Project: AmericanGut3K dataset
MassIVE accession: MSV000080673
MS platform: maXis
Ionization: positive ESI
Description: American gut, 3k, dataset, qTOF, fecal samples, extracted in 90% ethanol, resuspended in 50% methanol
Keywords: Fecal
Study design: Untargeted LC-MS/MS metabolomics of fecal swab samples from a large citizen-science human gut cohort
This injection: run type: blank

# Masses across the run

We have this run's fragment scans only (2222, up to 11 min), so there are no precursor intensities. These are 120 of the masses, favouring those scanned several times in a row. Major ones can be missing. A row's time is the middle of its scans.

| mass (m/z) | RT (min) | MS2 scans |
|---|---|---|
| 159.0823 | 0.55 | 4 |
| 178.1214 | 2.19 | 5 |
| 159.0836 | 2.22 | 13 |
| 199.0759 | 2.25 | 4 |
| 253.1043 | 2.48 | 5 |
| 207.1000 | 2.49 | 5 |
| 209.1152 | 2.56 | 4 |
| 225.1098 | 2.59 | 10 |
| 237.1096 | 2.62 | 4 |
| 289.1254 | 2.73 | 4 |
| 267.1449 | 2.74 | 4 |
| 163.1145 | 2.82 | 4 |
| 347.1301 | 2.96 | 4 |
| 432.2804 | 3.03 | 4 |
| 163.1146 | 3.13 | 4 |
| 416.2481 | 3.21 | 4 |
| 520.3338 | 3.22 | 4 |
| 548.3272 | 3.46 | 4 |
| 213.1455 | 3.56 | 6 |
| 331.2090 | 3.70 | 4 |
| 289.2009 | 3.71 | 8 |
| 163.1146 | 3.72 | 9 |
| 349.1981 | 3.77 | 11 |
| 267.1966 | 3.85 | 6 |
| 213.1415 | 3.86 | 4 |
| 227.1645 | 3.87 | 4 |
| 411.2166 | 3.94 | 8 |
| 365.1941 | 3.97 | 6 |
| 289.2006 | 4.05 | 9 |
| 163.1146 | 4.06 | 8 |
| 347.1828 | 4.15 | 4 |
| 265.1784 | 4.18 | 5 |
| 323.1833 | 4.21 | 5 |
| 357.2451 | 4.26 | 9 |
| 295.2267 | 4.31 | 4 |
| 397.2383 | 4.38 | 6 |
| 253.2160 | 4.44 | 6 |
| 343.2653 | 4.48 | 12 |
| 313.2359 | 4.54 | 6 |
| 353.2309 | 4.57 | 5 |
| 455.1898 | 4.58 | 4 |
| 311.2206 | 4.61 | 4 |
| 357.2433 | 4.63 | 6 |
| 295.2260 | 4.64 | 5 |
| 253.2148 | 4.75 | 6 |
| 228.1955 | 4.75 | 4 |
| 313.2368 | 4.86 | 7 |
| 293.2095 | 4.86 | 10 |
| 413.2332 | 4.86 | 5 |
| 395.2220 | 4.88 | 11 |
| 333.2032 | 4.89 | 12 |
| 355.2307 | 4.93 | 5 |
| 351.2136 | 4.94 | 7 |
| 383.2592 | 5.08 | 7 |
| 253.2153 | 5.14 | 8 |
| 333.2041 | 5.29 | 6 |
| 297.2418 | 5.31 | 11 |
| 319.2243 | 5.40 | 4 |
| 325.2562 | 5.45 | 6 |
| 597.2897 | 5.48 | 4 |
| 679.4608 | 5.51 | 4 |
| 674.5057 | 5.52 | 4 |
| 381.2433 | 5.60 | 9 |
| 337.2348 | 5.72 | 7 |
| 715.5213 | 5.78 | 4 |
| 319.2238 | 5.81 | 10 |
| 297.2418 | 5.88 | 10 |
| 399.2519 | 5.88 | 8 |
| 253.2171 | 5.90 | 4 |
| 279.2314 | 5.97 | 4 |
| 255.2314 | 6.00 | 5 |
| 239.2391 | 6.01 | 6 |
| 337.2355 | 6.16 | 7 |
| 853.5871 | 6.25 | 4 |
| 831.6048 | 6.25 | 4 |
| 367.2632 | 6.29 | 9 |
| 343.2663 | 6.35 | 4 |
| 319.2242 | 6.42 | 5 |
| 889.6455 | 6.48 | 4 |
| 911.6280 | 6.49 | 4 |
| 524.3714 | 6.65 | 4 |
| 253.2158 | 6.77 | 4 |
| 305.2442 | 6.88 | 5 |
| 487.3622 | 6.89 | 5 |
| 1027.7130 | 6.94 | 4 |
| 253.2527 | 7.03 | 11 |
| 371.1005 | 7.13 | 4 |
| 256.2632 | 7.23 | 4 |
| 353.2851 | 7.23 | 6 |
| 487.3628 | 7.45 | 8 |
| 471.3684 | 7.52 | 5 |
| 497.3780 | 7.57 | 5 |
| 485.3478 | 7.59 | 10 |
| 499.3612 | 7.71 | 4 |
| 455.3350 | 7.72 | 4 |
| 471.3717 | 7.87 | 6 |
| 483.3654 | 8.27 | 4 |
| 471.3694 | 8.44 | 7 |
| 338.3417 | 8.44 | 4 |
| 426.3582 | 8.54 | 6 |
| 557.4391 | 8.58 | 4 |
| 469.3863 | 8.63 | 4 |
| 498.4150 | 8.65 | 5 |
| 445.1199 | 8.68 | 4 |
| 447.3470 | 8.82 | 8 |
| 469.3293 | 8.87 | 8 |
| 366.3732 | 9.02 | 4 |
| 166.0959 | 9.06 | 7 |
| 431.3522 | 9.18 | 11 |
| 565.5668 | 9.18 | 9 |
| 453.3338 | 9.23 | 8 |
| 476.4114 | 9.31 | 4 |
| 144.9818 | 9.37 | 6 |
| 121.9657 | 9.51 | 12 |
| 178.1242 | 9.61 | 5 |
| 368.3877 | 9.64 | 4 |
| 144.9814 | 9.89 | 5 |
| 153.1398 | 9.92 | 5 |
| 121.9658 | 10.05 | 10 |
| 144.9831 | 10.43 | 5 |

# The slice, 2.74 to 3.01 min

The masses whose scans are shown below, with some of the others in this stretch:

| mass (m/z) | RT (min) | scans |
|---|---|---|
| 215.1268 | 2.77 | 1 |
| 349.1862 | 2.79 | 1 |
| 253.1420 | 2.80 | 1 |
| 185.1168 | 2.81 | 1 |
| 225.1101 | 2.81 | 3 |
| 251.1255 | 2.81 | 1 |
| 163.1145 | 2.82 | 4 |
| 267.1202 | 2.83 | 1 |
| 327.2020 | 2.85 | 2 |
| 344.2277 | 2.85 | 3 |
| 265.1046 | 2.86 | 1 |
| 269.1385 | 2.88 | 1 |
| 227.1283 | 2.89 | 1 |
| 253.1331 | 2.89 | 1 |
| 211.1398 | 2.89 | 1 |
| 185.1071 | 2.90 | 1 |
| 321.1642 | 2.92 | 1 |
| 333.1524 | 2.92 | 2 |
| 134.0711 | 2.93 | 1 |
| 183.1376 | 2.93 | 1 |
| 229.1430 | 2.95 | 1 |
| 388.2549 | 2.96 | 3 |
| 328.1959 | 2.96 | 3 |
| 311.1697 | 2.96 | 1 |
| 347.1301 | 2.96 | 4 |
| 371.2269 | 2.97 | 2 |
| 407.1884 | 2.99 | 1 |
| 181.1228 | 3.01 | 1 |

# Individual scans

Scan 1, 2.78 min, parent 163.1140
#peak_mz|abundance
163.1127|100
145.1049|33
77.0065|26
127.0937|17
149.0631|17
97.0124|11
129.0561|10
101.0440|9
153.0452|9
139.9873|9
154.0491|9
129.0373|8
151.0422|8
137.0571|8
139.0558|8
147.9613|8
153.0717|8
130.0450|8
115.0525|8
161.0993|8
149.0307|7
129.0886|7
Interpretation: Precursor loses 2 H2O to 127.0937.

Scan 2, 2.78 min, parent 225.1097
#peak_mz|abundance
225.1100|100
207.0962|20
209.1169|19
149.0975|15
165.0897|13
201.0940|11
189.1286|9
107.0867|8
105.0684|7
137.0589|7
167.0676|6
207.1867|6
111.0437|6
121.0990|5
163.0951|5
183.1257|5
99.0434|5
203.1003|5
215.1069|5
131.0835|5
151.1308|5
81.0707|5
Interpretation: Ion formula probably C10H18NaO4+.

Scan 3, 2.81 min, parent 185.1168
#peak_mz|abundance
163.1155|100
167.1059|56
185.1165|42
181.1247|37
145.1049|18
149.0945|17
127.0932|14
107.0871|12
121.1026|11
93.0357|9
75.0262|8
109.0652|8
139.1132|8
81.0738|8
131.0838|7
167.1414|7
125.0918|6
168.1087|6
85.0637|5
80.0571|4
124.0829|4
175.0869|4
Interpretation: Ion formula probably C10H17O3+. This spectrum alone may not be enough to confirm it. Much of the strong signal is not assigned to this ion.

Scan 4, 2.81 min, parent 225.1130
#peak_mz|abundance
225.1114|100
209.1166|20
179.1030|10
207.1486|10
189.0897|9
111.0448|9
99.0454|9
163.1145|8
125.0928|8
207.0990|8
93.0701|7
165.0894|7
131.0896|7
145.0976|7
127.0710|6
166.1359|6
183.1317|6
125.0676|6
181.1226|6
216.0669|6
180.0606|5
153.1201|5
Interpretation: Ion formula probably C12H17O4+. A better scan would help confirm this.

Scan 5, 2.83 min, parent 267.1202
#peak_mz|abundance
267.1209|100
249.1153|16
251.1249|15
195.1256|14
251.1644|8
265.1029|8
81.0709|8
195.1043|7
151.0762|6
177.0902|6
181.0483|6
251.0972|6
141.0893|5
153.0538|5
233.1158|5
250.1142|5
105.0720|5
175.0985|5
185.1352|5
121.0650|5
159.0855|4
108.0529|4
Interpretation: The ion is C12H20NaO5+. Another ion of the same compound would help confirm this.

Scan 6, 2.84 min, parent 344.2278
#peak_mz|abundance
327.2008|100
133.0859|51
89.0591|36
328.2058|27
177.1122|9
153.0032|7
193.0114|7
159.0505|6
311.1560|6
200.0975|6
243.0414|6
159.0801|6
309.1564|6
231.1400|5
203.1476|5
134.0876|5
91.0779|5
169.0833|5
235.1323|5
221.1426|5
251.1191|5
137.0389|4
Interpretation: [M+NH4]+ of C14H30O8; a weak lead is heptaethylene glycol, OCCOCCOCCOCCOCCOCCOCCO or something close to it. Another ion of the same compound would help confirm this. (p = 0.55).
Peak assignments: m/z 89.0591 C4H9O2+; m/z 133.0859 C6H13O3+; m/z 159.0801 C11H11O+; m/z 177.1122 C8H17O4+; m/z 327.2008 C14H31O8+

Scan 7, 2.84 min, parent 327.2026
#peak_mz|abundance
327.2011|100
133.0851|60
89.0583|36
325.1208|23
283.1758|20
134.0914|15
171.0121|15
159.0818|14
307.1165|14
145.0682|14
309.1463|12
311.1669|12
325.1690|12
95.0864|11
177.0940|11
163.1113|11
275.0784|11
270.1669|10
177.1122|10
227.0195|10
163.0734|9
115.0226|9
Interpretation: Comes out with scan 6, and the two masses fit one molecule, C14H30O8, as [M+NH4]+ there and [M+H]+ here. That would make the ion C14H31O8+.

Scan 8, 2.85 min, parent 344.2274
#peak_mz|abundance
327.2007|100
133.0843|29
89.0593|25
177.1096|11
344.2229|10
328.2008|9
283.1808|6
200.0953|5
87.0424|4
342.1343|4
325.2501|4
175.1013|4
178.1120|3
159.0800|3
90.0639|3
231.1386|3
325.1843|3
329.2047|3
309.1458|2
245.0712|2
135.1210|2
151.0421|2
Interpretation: [M+NH4]+ of C14H30O8; a weak lead is heptaethylene glycol, OCCOCCOCCOCCOCCOCCOCCO or something close to it. Another ion of the same compound would help confirm this. (p = 0.55).
Peak assignments: m/z 89.0593 C4H9O2+; m/z 327.2007 C14H31O8+

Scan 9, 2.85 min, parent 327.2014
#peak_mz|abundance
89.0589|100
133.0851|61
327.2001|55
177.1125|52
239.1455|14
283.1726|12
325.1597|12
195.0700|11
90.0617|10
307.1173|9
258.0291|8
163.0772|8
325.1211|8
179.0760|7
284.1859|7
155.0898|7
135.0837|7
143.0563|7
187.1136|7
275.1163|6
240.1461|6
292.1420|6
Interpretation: Elutes with scan 6, and the two masses fit one molecule, C14H30O8, as [M+NH4]+ there and [M+H]+ here. Likely heptaethylene glycol, OCCOCCOCCOCCOCCOCCOCCO (C14H30O8, [M+H]+). (p = 0.84).
Peak assignments: m/z 89.0589 C4H9O2+ from *CCOCCO; m/z 133.0851 C6H13O3+ from *CCOCCOCCO; m/z 177.1125 C8H17O4+ from *CCOCCOCCOCCO; m/z 327.2001 C14H31O8+ precursor
Structure candidates for C14H30O8 [M+H]+, most likely first: heptaethylene glycol, OCCOCCOCCOCCOCCOCCOCCO, p=84%; something else, p=16%

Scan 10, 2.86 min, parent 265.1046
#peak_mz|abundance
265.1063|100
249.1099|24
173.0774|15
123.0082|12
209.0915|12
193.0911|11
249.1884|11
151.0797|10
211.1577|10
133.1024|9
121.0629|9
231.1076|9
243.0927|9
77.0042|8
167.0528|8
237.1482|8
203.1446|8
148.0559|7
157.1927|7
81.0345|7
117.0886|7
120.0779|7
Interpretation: Unassigned.

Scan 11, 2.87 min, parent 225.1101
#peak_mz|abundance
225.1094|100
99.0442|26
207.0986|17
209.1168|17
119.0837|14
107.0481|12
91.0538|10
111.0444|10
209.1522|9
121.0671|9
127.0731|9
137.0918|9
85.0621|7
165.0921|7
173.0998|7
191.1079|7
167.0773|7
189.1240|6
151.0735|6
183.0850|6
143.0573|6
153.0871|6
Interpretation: Ion formula probably C10H18NaO4+. This spectrum alone may not be enough to confirm it.

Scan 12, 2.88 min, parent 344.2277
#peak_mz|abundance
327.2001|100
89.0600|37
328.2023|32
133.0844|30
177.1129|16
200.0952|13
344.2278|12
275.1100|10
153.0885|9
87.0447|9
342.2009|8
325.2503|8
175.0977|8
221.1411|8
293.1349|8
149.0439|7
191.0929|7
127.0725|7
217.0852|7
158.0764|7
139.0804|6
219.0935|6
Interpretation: Elutes with scan 9, and the two masses fit one molecule, C14H30O8, as [M+H]+ there and [M+NH4]+ here. Tentatively heptaethylene glycol, OCCOCCOCCOCCOCCOCCOCCO (C14H30O8, [M+NH4]+). (p = 0.62).
Peak assignments: m/z 87.0447 C4H7O2+; m/z 89.0600 C4H9O2+; m/z 149.0439 C5H9O5+; m/z 177.1129 C8H17O4+; m/z 327.2001 C14H31O8+; m/z 344.2278 C14H34NO8+ precursor
Structure candidates for C14H30O8 [M+NH4]+, most likely first: heptaethylene glycol, OCCOCCOCCOCCOCCOCCOCCO, p=62%; something else, p=38%

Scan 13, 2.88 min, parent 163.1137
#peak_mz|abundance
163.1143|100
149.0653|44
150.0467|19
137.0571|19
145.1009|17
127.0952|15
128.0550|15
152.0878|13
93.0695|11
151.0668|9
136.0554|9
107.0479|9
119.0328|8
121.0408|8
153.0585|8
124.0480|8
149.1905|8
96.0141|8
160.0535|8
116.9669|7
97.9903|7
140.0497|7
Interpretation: No confident match or formula.

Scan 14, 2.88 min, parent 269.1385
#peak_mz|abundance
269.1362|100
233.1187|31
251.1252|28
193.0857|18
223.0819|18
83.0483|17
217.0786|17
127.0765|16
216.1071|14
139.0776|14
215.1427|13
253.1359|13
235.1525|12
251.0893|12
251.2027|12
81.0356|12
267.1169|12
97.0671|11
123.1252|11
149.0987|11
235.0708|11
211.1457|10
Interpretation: Ion formula probably C14H21O5+.

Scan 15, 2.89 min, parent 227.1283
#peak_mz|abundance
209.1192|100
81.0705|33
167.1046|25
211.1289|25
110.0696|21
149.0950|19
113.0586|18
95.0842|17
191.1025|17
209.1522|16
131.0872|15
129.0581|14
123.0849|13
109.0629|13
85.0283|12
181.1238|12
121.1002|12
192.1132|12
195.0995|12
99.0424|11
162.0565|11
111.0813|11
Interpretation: Precursor loses C6H10O4 to 81.0705. Small ions: 121.1002 C9H13+, 85.0283 C4H5O2+, 81.0705 C6H9+.

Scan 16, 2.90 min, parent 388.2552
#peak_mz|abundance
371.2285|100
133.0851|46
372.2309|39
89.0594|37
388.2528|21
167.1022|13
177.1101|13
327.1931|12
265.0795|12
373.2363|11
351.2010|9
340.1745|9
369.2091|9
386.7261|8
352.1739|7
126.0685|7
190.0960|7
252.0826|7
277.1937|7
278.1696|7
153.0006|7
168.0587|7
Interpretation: Likely Octaethylene glycol, OCCOCCOCCOCCOCCOCCOCCOCCO (C16H34O9, [M+NH4]+). A better scan would help confirm this. (p = 0.80).
Peak assignments: m/z 89.0594 C4H9O2+ from *CCOCCO; m/z 133.0851 C6H13O3+ from *CCOCCOCCO; m/z 371.2285 C16H35O9+; m/z 388.2528 C16H38NO9+ precursor
Structure candidates for C16H34O9 [M+NH4]+, most likely first: Octaethylene glycol, OCCOCCOCCOCCOCCOCCOCCOCCO, p=80%; something else, p=20%

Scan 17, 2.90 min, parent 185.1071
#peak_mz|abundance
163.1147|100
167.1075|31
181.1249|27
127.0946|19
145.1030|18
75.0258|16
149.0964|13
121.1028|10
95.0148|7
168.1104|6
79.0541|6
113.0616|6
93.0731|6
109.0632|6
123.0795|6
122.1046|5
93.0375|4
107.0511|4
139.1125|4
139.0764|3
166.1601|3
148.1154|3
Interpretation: Small ions: 79.0541 C6H7+.

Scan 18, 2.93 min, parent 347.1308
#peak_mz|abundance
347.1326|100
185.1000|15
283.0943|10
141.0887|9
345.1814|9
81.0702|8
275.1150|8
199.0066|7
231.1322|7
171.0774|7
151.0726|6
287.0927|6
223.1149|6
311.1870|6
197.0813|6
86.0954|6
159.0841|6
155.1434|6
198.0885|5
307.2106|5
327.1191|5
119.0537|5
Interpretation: Small ions: 86.0954 C5H12N+, 81.0702 C6H9+.

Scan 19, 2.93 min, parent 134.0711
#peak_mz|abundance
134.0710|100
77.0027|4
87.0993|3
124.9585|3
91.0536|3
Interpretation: Ion C7H8N3+, likely [M+H]+ of C7H7N3; structure open.

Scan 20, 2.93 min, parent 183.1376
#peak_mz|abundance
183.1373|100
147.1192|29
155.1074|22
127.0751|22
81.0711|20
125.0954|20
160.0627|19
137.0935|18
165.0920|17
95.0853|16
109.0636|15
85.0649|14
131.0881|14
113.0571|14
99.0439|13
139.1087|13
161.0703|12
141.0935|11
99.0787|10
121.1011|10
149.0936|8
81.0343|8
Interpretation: The ion is C11H19O2+.

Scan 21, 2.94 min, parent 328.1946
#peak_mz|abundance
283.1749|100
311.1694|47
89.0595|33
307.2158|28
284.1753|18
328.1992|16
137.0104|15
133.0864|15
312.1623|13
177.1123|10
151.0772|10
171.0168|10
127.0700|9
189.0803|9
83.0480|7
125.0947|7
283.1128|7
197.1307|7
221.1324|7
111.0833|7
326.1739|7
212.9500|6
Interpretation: Small ions: 133.0864 C6H13O3+, 89.0595 C4H9O2+. Formula candidates: C13H30NO8+, score 0.27.

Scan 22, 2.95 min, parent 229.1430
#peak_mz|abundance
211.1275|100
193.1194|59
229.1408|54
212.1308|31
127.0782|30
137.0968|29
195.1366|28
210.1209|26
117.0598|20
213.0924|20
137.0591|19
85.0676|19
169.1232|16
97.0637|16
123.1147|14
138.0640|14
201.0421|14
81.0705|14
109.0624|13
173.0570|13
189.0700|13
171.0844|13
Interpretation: Small ions: 137.0968 C9H13O+, 81.0705 C6H9+.

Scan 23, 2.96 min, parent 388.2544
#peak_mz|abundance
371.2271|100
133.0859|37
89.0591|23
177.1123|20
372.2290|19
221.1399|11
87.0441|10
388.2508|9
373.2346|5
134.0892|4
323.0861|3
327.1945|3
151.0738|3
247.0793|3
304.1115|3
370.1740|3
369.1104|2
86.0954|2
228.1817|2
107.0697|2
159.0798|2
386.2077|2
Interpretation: Likely Octaethylene glycol, OCCOCCOCCOCCOCCOCCOCCOCCO or a close isomer (C16H34O9, [M+NH4]+). (p = 0.89).
Peak assignments: m/z 87.0441 C4H7O2+; m/z 89.0591 C4H9O2+; m/z 133.0859 C6H13O3+; m/z 177.1123 C8H17O4+; m/z 371.2271 C16H35O9+; m/z 388.2508 C16H38NO9+ precursor
Structure candidates for C16H34O9 [M+NH4]+, most likely first: Octaethylene glycol, OCCOCCOCCOCCOCCOCCOCCOCCO, p=44%; something else, p=56%

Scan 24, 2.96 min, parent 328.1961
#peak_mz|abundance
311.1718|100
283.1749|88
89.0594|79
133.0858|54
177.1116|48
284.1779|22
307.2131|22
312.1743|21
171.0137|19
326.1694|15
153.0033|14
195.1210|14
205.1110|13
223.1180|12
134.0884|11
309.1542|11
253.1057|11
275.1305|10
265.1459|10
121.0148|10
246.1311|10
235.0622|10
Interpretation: Precursor loses CH3NO to 283.1749. Small ions: 89.0594 C4H9O2+.

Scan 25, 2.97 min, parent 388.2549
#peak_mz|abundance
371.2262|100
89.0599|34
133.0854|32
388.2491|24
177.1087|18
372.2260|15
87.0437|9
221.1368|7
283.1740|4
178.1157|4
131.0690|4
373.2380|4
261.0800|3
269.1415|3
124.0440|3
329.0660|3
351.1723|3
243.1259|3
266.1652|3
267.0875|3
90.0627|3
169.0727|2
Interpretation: Ion formula probably C16H38NO9+. This spectrum alone may not be enough to confirm it. (p = 0.56).
Peak assignments: m/z 87.0437 C4H7O2+; m/z 89.0599 C4H9O2+; m/z 133.0854 C6H13O3+; m/z 283.1740 C12H27O7+; m/z 371.2262 C16H35O9+; m/z 388.2491 C16H38NO9+ precursor
Structure candidates for C16H34O9 [M+NH4]+, most likely first: Octaethylene glycol, OCCOCCOCCOCCOCCOCCOCCOCCO, p=29%; something else, p=71%

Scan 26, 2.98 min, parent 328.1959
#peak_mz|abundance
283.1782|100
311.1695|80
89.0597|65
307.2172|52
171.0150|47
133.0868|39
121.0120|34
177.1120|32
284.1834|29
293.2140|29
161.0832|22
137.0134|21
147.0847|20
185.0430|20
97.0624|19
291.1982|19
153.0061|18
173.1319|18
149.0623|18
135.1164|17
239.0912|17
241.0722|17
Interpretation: Precursor loses NH3 to 311.1695. Small ions: 89.0597 C4H9O2+.

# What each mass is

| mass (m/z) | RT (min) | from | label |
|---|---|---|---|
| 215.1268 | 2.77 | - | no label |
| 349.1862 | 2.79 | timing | probably [M+Na]+ of the molecule that gives 327.2020 (likely heptaethylene glycol), usually a lab contaminant |
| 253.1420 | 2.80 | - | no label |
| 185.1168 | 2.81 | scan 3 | tentatively C10H17O3+ (the spectrum may be mixed) |
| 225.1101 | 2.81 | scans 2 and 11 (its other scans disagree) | tentatively C10H18NaO4+ |
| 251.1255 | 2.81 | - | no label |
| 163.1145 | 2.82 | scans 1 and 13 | no label |
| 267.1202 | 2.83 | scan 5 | probably C12H20NaO5+ |
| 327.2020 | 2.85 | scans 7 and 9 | likely heptaethylene glycol, C14H30O8 [M+H]+, usually a lab contaminant |
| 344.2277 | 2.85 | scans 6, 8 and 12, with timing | probably [M+NH4]+ of the molecule that gives 327.2020 (likely heptaethylene glycol), usually a lab contaminant |
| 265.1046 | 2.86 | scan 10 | no label |
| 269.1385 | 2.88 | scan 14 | tentatively C14H21O5+ |
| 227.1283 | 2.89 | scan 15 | no label |
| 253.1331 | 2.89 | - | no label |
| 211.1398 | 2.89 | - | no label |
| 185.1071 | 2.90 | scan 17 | no label |
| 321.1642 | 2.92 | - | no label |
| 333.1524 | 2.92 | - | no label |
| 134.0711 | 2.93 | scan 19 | probably C7H7N3 [M+H]+ |
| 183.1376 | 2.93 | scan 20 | probably C11H19O2+ |
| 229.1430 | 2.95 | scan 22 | no label |
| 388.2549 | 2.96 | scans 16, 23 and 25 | likely Octaethylene glycol, C16H34O9 [M+NH4]+, usually a lab contaminant |
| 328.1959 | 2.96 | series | probably an ethoxylated polymer, in a series with steps of C2H4O |
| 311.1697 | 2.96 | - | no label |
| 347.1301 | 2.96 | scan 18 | no label |
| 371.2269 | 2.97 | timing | probably [M+H]+ of the molecule that gives 388.2549 (likely Octaethylene glycol), usually a lab contaminant |
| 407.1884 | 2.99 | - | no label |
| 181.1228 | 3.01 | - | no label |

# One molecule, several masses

- At 2.85 min, 3 masses probably come from one molecule, likely heptaethylene glycol (C14H30O8), usually a lab contaminant: 327.2020 [M+H]+, 349.1862 [M+Na]+ and 344.2277 [M+NH4]+.
- At 2.96 min, 2 masses probably come from one molecule, likely Octaethylene glycol (C16H34O9), usually a lab contaminant: 388.2549 [M+NH4]+ and 371.2269 [M+H]+.